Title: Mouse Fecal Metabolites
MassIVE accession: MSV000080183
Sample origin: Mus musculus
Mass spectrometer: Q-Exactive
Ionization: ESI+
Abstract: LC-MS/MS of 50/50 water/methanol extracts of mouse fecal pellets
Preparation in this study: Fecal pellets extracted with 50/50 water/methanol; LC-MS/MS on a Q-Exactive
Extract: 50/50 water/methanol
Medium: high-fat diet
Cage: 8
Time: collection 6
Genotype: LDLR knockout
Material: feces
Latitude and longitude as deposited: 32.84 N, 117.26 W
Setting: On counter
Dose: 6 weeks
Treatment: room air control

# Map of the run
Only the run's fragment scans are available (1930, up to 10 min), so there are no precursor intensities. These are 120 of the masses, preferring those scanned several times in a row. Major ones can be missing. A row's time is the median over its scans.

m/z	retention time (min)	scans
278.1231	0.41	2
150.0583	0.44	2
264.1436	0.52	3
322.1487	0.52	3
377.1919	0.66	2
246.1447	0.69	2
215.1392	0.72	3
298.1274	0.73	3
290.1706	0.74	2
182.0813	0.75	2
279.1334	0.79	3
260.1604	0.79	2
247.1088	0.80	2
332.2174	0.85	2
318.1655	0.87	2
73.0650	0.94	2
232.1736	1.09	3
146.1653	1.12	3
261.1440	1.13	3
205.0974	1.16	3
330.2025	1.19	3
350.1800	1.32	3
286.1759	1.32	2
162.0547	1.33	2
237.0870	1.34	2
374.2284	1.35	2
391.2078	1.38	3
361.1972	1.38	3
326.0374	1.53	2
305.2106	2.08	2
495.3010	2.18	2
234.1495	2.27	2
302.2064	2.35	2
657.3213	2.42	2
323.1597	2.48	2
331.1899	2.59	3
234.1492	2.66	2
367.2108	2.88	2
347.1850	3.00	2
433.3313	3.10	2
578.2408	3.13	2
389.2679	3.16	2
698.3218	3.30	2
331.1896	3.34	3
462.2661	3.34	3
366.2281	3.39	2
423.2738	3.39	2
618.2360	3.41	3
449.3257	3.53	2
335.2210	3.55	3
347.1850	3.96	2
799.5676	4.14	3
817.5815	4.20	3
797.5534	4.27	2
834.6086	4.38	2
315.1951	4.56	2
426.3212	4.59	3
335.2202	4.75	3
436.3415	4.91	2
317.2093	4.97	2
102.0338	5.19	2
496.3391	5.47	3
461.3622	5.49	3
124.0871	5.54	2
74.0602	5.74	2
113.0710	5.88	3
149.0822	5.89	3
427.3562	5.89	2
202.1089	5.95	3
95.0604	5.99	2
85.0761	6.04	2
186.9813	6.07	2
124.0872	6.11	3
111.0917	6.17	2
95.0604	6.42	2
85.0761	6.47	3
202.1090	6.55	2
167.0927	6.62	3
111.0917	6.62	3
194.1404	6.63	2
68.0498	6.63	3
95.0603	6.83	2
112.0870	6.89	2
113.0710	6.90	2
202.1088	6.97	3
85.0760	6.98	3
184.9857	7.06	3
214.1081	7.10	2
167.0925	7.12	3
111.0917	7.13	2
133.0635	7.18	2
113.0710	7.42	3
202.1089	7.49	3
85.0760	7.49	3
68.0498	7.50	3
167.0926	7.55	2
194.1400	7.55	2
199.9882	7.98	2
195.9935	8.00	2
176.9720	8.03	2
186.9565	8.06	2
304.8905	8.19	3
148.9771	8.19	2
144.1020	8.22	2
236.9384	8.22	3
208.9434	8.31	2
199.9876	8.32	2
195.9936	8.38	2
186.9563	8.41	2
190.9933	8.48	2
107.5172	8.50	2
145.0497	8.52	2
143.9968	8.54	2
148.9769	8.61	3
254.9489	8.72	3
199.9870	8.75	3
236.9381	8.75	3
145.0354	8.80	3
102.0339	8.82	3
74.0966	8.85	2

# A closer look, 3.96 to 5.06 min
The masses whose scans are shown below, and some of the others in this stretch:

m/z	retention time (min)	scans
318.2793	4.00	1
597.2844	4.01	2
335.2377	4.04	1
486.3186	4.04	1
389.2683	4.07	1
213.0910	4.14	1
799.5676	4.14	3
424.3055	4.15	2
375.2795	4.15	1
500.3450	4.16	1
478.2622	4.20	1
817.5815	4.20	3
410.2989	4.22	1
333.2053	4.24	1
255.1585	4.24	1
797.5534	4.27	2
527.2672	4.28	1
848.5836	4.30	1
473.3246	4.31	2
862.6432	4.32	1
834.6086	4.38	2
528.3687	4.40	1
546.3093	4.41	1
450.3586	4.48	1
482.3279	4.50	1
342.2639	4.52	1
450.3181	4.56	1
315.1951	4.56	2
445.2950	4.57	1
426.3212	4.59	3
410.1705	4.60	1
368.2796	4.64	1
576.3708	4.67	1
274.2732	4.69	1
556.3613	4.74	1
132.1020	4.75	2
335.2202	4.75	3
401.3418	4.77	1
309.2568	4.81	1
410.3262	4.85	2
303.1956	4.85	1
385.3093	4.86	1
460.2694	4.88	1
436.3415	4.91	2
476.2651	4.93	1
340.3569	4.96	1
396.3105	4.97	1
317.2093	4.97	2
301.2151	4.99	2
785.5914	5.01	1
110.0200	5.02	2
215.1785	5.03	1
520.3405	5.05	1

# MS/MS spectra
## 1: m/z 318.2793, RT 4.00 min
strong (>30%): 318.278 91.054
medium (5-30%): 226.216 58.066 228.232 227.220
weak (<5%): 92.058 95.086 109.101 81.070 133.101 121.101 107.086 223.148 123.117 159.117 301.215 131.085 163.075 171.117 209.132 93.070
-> Likely formula C21H36NO ([M]+, ion C21H36NO+). Class: Benzene and substituted derivatives.
Possible structures for C21H36NO [M]+ (probability):
- CC(=O)CCCCCCCCCC[N+](C)(C)Cc1ccccc1 (in silico): 17%
- something else: 83%
Assigned peaks:
- 318.278 = C21H36NO+ (precursor)
- 228.232 = C14H30NO+
- 226.216 = C14H28NO+
- 171.117 = C13H15+
- 159.117 = C12H15+
- 133.101 = C10H13+
- 131.085 = C10H11+
- 123.117 = C9H15+
- 121.101 = C9H13+
- 109.101 = C8H13+
- 107.086 = C8H11+
- 95.086 = C7H11+
- 93.070 = C7H9+
- 91.054 = C7H7+
- 81.070 = C6H9+
- 58.066 = C3H8N+

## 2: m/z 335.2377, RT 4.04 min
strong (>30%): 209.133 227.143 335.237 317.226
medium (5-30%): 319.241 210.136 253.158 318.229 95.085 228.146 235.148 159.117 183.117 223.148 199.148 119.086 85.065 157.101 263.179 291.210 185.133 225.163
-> Best ion formula, uncertain: C24H31O+. May be an in-source fragment.
Assigned peaks:
- 335.237 = C24H31O+ (precursor)
- 317.226 = C24H29+
- 291.210 = C22H27+
- 263.179 = C20H23+
- 253.158 = C18H21O+
- 235.148 = C18H19+
- 227.143 = C16H19O+
- 225.163 = C17H21+
- 223.148 = C17H19+
- 209.133 = C16H17+
- 199.148 = C15H19+
- 185.133 = C14H17+
- 183.117 = C14H15+
- 159.117 = C12H15+
- 157.101 = C12H13+
- 119.086 = C9H11+
- 95.085 = C7H11+
- 85.065 = C5H9O+

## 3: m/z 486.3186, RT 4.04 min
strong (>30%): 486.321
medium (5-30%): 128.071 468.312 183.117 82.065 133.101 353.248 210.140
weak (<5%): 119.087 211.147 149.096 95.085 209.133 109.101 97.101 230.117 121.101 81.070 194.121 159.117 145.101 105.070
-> Composition C29H44NO5+; not identified further.
Assigned peaks:
- 486.321 = C29H44NO5+ (precursor)
- 468.312 = C29H42NO4+
- 353.248 = C24H33O2+
- 230.117 = C14H16NO2+
- 211.147 = C16H19+
- 210.140 = C16H18+•
- 209.133 = C16H17+
- 183.117 = C14H15+
- 159.117 = C12H15+
- 149.096 = C10H13O+
- 145.101 = C11H13+
- 133.101 = C10H13+
- 128.071 = C6H10NO2+
- 121.101 = C9H13+
- 109.101 = C8H13+
- 105.070 = C8H9+
- 97.101 = C7H13+
- 95.085 = C7H11+
- 82.065 = C5H8N+
- 81.070 = C6H9+

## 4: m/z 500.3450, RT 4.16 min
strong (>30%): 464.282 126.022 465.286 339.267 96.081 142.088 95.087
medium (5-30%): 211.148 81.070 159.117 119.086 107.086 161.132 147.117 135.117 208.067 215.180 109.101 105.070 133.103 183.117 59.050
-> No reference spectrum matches. No formula scored well. Small ions: 161.132 C12H17+, 159.117 C12H15+, 147.117 C11H15+, 135.117 C10H15+, 119.086 C9H11+, 109.101 C8H13+, 107.086 C8H11+, 105.070 C8H9+, 96.081 C6H10N+, 95.087 C7H11+, 81.070 C6H9+, 59.050 C3H7O+.

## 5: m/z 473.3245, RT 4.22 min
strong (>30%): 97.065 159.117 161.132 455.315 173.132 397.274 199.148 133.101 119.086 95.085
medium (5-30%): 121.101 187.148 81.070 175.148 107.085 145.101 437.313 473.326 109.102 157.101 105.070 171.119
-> Composition C29H45O5+; not identified further.
Assigned peaks:
- 473.326 = C29H45O5+ (precursor)
- 455.315 = C29H43O4+
- 397.274 = C26H37O3+
- 199.148 = C15H19+
- 187.148 = C14H19+
- 175.148 = C13H19+
- 173.132 = C13H17+
- 161.132 = C12H17+
- 159.117 = C12H15+
- 157.101 = C12H13+
- 145.101 = C11H13+
- 133.101 = C10H13+
- 121.101 = C9H13+
- 119.086 = C9H11+
- 109.102 = C8H13+
- 107.085 = C8H11+
- 105.070 = C8H9+
- 97.065 = C6H9O+
- 95.085 = C7H11+
- 81.070 = C6H9+

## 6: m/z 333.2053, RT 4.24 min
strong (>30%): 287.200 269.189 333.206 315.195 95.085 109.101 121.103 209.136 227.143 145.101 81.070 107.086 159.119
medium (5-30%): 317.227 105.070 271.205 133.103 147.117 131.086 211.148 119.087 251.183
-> Level 3: related to the [M+H-H2O]+ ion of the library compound, CC1(C(=O)O)CCCC2(C)C1CCC13CC(CCC21)C1(CO)OC31, with +O (+15.9949 Da). That gives C20H29O4+. Treat the relationship as a lead only.
Assigned peaks:
- 333.206 = C20H29O4+ (precursor)
- 315.195 = C20H27O3+
- 287.200 = C19H27O2+
- 271.205 = C19H27O+
- 269.189 = C19H25O+
- 227.143 = C16H19O+
- 211.148 = C16H19+
- 147.117 = C11H15+
- 145.101 = C11H13+
- 131.086 = C10H11+
- 109.101 = C8H13+
- 107.086 = C8H11+
- 105.070 = C8H9+
- 95.085 = C7H11+
- 81.070 = C6H9+

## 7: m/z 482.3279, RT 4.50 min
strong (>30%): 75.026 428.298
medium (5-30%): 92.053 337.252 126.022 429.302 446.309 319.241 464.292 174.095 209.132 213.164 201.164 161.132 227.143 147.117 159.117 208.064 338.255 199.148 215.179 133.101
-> Likely formula C27H47NO4S ([M+H]+, ion C27H48NO4S+).
Possible structures for C27H47NO4S [M+H]+ (probability):
- CSCCNC(=O)CCC(C)C1CCC2C3C(O)CC4CC(O)CCC4(C)C3CC(O)C12C: 45%
- CSCCNC(=O)CCC(C)C1CCC2C3C(O)C(O)C4CC(O)CCC4(C)C3CCC12C: 14%
- CSCCNC(=O)CCC(C)C1C(O)CC2C3C(O)CC4CC(O)CCC4(C)C3CCC21C (in silico): 3%
- something else: 38%
Assigned peaks:
- 446.309 = C27H44NO2S+
- 428.298 = C27H42NOS+
- 337.252 = C24H33O+
- 319.241 = C24H31+
- 227.143 = C16H19O+
- 215.179 = C16H23+
- 213.164 = C16H21+
- 209.132 = C16H17+
- 208.064 = C7H14NO4S+
- 201.164 = C15H21+
- 199.148 = C15H19+
- 174.095 = C8H16NOS+
- 161.132 = C12H17+
- 159.117 = C12H15+
- 147.117 = C11H15+
- 133.101 = C10H13+
- 126.022 = C2H8NO3S+
- 92.053 = C3H10NS+
- 75.026 = C3H7S+

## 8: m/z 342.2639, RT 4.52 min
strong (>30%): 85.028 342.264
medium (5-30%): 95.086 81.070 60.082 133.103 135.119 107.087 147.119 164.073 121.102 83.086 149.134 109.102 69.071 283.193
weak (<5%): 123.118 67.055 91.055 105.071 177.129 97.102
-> [M+H]+ of CAR 12:1, C19H35NO4 (rule-based lipid annotation). The chain is known only by its carbons and double bonds.
Assigned peaks:
- 342.264 = C19H36NO4+ (precursor)
- 123.118 = C9H15+
- 109.102 = C8H13+
- 107.087 = C8H11+
- 95.086 = C7H11+
- 85.028 = C4H5O2+
- 83.086 = C6H11+
- 81.070 = C6H9+
- 69.071 = C5H9+
- 60.082 = C3H10N+

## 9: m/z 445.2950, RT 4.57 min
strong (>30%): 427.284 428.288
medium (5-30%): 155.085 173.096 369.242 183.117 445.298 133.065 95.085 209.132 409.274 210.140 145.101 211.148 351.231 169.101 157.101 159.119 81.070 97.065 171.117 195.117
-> Composition C27H41O5+; not identified further. Class: Steroids and steroid derivatives.
Assigned peaks:
- 445.298 = C27H41O5+ (precursor)
- 427.284 = C27H39O4+
- 409.274 = C27H37O3+
- 369.242 = C24H33O3+
- 351.231 = C24H31O2+
- 211.148 = C16H19+
- 210.140 = C16H18+•
- 209.132 = C16H17+
- 195.117 = C15H15+
- 183.117 = C14H15+
- 173.096 = C12H13O+
- 171.117 = C13H15+
- 169.101 = C13H13+
- 157.101 = C12H13+
- 155.085 = C12H11+
- 145.101 = C11H13+
- 133.065 = C9H9O+
- 97.065 = C6H9O+
- 95.085 = C7H11+
- 81.070 = C6H9+

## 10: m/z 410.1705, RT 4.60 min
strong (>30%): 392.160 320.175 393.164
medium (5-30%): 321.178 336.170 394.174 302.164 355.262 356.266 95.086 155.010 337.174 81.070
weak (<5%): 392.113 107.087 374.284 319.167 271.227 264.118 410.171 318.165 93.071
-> C20H23F3N3O3+ fits the precursor's mass; [M+H]+ of C20H22F3N3O3. Structure not assigned.
Assigned peaks:
- 410.171 = C20H23F3N3O3+ (precursor)
- 392.160 = C20H21F3N3O2+
- 302.164 = C17H21FN3O+
- 155.010 = C8H2F3+
- 107.087 = C5H12FO+
- 95.086 = C7H11+
- 81.070 = C6H9+

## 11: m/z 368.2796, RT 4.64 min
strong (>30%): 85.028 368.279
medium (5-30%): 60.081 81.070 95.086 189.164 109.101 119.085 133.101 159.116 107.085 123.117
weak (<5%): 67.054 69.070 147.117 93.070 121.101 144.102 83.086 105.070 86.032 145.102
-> Composition C21H38NO4+; not identified further. Class: Fatty Acyls.
Assigned peaks:
- 368.279 = C21H38NO4+ (precursor)
- 189.164 = C14H21+
- 159.116 = C12H15+
- 147.117 = C11H15+
- 133.101 = C10H13+
- 123.117 = C9H15+
- 119.085 = C9H11+
- 109.101 = C8H13+
- 107.085 = C8H11+
- 95.086 = C7H11+
- 93.070 = C7H9+
- 85.028 = C4H5O2+
- 81.070 = C6H9+
- 69.070 = C5H9+
- 67.054 = C5H7+
- 60.081 = C3H10N+

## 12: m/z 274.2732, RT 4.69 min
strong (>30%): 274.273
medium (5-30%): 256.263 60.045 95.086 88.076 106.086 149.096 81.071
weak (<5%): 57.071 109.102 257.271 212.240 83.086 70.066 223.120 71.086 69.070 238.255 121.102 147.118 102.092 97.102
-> Likely formula C16H35NO2 ([M+H]+, ion C16H36NO2+).
Possible structures (probability):
- Lauryldiethanolamine, CCCCCCCCCCCCN(CCO)CCO as [M+H]+: 20%
- Palmitic acid, CCCCCCCCCCCCCCCC(=O)O as [M+NH4]+: 7%
- something else: 73%
Assigned peaks:
- 274.273 = C16H36NO2+ (precursor)
- 256.263 = C16H34NO+
- 238.255 = C16H32N+
- 121.102 = C9H13+
- 109.102 = C8H13+
- 106.086 = C4H12NO2+
- 102.092 = C5H12NO+
- 97.102 = C7H13+
- 95.086 = C7H11+
- 88.076 = C4H10NO+
- 83.086 = C6H11+
- 81.071 = C6H9+
- 71.086 = C5H11+
- 70.066 = C4H8N+
- 69.070 = C5H9+
- 60.045 = C2H6NO+
- 57.071 = C4H9+

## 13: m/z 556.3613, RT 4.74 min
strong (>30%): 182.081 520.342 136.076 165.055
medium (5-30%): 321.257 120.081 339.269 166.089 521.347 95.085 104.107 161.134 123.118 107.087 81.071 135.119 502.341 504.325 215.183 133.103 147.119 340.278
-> Tyr-DCA, CC(CCC(=O)NC(Cc1ccc(O)cc1)C(=O)O)C1CCC2C3CCC4CC(O)CCC4(C)C3CC(O)C12C or a close isomer (C33H49NO6, [M+H]+). Class: Steroids and steroid derivatives.
Possible structures for C33H49NO6 [M+H]+ (probability):
- Tyr-DCA, CC(CCC(=O)NC(Cc1ccc(O)cc1)C(=O)O)C1CCC2C3CCC4CC(O)CCC4(C)C3CC(O)C12C: 43%
- Tyr-CDCA, CC(CCC(=O)NC(Cc1ccc(O)cc1)C(=O)O)C1CCC2C3C(O)CC4CC(O)CCC4(C)C3CCC12C: 8%
- something else: 49%
Assigned peaks:
- 520.342 = C33H46NO4+
- 504.325 = C33H44O4+•
- 340.278 = C24H36O+•
- 339.269 = C24H35O+
- 321.257 = C24H33+
- 182.081 = C9H12NO3+
- 165.055 = C9H9O3+
- 136.076 = C8H10NO+
- 120.081 = C8H10N+
- 104.107 = C5H14NO+
- 95.085 = C7H11+
- 81.071 = C6H9+

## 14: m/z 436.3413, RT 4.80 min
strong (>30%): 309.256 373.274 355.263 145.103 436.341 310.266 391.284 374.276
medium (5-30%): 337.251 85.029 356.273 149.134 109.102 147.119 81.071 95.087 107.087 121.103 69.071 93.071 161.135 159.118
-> Composition C26H46NO4+; not identified further. Class: Steroids and steroid derivatives.
Assigned peaks:
- 436.341 = C26H46NO4+ (precursor)
- 391.284 = C24H39O4+
- 373.274 = C24H37O3+
- 356.273 = C24H36O2+•
- 355.263 = C24H35O2+
- 337.251 = C24H33O+
- 310.266 = C23H34+•
- 309.256 = C23H33+
- 109.102 = C8H13+
- 107.087 = C8H11+
- 95.087 = C7H11+
- 93.071 = C7H9+
- 85.029 = C4H5O2+
- 81.071 = C6H9+
- 69.071 = C5H9+

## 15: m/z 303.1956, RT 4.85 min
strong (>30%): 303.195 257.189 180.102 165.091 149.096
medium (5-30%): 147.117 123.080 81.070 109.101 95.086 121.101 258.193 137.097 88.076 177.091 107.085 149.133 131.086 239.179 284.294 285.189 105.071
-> Composition C19H27O3+; not identified further.
Possible structures for C19H26O3 [M+H]+ (probability):
- CC1(C(=O)O)CCCC2(C)C3=CCC4CC3(CCC12)CC4=O: 24%
- CC12CCCC3(COC1=O)C1CCC4CC1(CCC23)CC4=O: 8%
- COc1cc2c(cc1C)CCC1C(C)(C(=O)O)CCCC21C: 5%
- something else: 63%
Assigned peaks:
- 303.195 = C19H27O3+ (precursor)
- 257.189 = C18H25O+
- 239.179 = C18H23+
- 177.091 = C11H13O2+
- 165.091 = C10H13O2+
- 149.133 = C11H17+
- 149.096 = C10H13O+
- 147.117 = C11H15+
- 137.097 = C9H13O+
- 131.086 = C10H11+
- 123.080 = C8H11O+
- 121.101 = C9H13+
- 109.101 = C8H13+
- 107.085 = C8H11+
- 105.071 = C8H9+
- 95.086 = C7H11+
- 81.070 = C6H9+

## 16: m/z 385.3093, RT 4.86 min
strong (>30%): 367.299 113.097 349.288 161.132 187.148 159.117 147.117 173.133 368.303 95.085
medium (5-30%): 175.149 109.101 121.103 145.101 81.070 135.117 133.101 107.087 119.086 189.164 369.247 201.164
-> Composition C26H41O2+; not identified further.
Possible structures for C26H44O4 [M+H-2H2O]+ (probability):
- CCC(=O)CCC(C)C1CCC2C3C(O)CC4CC(O)CCC4(C)C3CC(O)C12C: 42%
- CCC(=O)CCC(C)C1CCC2C3CC(O)C4CC(O)CCC4(C)C3CC(O)C12C: 5%
- CC(=O)CCC(C)C1CCC2C3C(O)CC4(C)CC(O)CCC4(C)C3CC(O)C12C: 4%
- CCC(=O)CCC(C)C1CCC2C3CC(O)C4(O)CC(O)CCC4(C)C3CCC12C (in silico): 3%
- something else: 46%
Assigned peaks:
- 367.299 = C26H39O+
- 349.288 = C26H37+
- 201.164 = C15H21+
- 189.164 = C14H21+
- 187.148 = C14H19+
- 175.149 = C13H19+
- 173.133 = C13H17+
- 161.132 = C12H17+
- 159.117 = C12H15+
- 147.117 = C11H15+
- 145.101 = C11H13+
- 135.117 = C10H15+
- 133.101 = C10H13+
- 119.086 = C9H11+
- 109.101 = C8H13+
- 107.087 = C8H11+
- 95.085 = C7H11+
- 81.070 = C6H9+

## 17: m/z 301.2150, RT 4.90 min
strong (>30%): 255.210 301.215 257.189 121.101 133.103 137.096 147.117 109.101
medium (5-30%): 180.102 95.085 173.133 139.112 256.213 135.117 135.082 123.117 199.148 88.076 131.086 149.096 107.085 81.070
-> Composition C20H29O2+; not identified further.
Assigned peaks:
- 301.215 = C20H29O2+ (precursor)
- 257.189 = C18H25O+
- 255.210 = C19H27+
- 199.148 = C15H19+
- 173.133 = C13H17+
- 149.096 = C10H13O+
- 147.117 = C11H15+
- 139.112 = C9H15O+
- 137.096 = C9H13O+
- 135.117 = C10H15+
- 131.086 = C10H11+
- 123.117 = C9H15+
- 121.101 = C9H13+
- 109.101 = C8H13+
- 107.085 = C8H11+
- 95.085 = C7H11+
- 81.070 = C6H9+

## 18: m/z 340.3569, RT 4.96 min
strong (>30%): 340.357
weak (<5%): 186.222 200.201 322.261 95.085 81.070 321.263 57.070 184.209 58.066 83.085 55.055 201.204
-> Composition C22H46NO+; not identified further.
Assigned peaks:
- 340.357 = C22H46NO+ (precursor)
- 200.201 = C12H26NO+
- 186.222 = C12H28N+
- 95.085 = C7H11+
- 83.085 = C6H11+
- 81.070 = C6H9+
- 58.066 = C3H8N+
- 57.070 = C4H9+
- 55.055 = C4H7+

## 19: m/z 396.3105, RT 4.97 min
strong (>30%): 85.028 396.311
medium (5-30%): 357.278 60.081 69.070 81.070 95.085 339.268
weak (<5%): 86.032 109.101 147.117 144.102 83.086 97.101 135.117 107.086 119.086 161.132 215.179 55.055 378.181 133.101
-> Composition C23H42NO4+; not identified further. Class: Fatty Acyls.
Assigned peaks:
- 396.311 = C23H42NO4+ (precursor)
- 109.101 = C8H13+
- 95.085 = C7H11+
- 85.028 = C4H5O2+
- 81.070 = C6H9+
- 69.070 = C5H9+
- 60.081 = C3H10N+

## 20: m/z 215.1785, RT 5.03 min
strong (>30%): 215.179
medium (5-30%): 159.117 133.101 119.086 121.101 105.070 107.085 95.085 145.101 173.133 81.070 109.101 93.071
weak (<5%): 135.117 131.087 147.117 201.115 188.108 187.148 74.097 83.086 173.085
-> Composition C16H23+; not identified further.
Assigned peaks:
- 215.179 = C16H23+ (precursor)
- 187.148 = C14H19+
- 173.133 = C13H17+
- 159.117 = C12H15+
- 147.117 = C11H15+
- 145.101 = C11H13+
- 135.117 = C10H15+
- 133.101 = C10H13+
- 121.101 = C9H13+
- 119.086 = C9H11+
- 109.101 = C8H13+
- 107.085 = C8H11+
- 105.070 = C8H9+
- 95.085 = C7H11+
- 93.071 = C7H9+
- 83.086 = C6H11+
- 81.070 = C6H9+

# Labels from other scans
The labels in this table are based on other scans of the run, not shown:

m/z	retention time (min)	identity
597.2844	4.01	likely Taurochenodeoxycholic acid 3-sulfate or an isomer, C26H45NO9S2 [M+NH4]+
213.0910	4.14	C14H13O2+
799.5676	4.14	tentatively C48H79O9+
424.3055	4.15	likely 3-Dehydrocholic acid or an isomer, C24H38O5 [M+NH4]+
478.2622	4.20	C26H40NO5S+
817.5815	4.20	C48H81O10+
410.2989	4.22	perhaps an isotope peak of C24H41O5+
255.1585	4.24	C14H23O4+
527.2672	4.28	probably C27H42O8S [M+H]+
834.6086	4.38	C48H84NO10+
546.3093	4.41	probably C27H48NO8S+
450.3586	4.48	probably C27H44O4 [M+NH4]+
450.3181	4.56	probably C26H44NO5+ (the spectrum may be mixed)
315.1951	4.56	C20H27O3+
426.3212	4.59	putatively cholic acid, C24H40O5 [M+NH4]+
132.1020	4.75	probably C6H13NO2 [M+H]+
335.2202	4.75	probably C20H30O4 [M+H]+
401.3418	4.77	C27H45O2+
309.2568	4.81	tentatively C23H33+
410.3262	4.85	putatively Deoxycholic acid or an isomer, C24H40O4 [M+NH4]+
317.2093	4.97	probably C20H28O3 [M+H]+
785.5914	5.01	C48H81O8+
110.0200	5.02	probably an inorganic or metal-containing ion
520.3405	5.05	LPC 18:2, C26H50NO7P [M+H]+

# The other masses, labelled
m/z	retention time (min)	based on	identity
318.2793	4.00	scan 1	probably C21H36NO [M]+
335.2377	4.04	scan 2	tentatively C24H31O+
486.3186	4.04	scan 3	C29H44NO5+
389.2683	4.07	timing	probably [M+H-H2O]+ of the molecule that gives 424.3055 (likely 3-Dehydrocholic acid or an isomer)
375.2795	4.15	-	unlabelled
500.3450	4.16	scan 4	unlabelled
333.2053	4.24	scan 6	C20H29O4+
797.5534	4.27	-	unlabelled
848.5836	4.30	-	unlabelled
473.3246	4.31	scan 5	C29H45O5+
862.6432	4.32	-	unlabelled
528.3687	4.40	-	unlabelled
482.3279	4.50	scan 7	probably C27H47NO4S [M+H]+
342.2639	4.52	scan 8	CAR 12:1, C19H35NO4 [M+H]+
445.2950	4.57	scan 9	C27H41O5+
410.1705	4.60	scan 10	probably C20H22F3N3O3 [M+H]+
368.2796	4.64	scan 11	C21H38NO4+
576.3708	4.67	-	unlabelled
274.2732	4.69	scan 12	probably C16H35NO2 [M+H]+
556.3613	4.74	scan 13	Tyr-DCA or an isomer, C33H49NO6 [M+H]+
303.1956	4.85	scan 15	C19H27O3+
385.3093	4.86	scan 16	C26H41O2+
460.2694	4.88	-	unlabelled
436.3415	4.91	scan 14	C26H46NO4+
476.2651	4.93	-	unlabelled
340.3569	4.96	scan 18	C22H46NO+
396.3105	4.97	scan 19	C23H42NO4+
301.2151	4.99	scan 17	C20H29O2+
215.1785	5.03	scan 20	C16H23+

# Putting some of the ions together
- At 4.15 min, 2 masses probably come from one molecule, likely 3-Dehydrocholic acid or an isomer (C24H38O5): 424.3055 [M+NH4]+ and 389.2683 [M+H-H2O]+.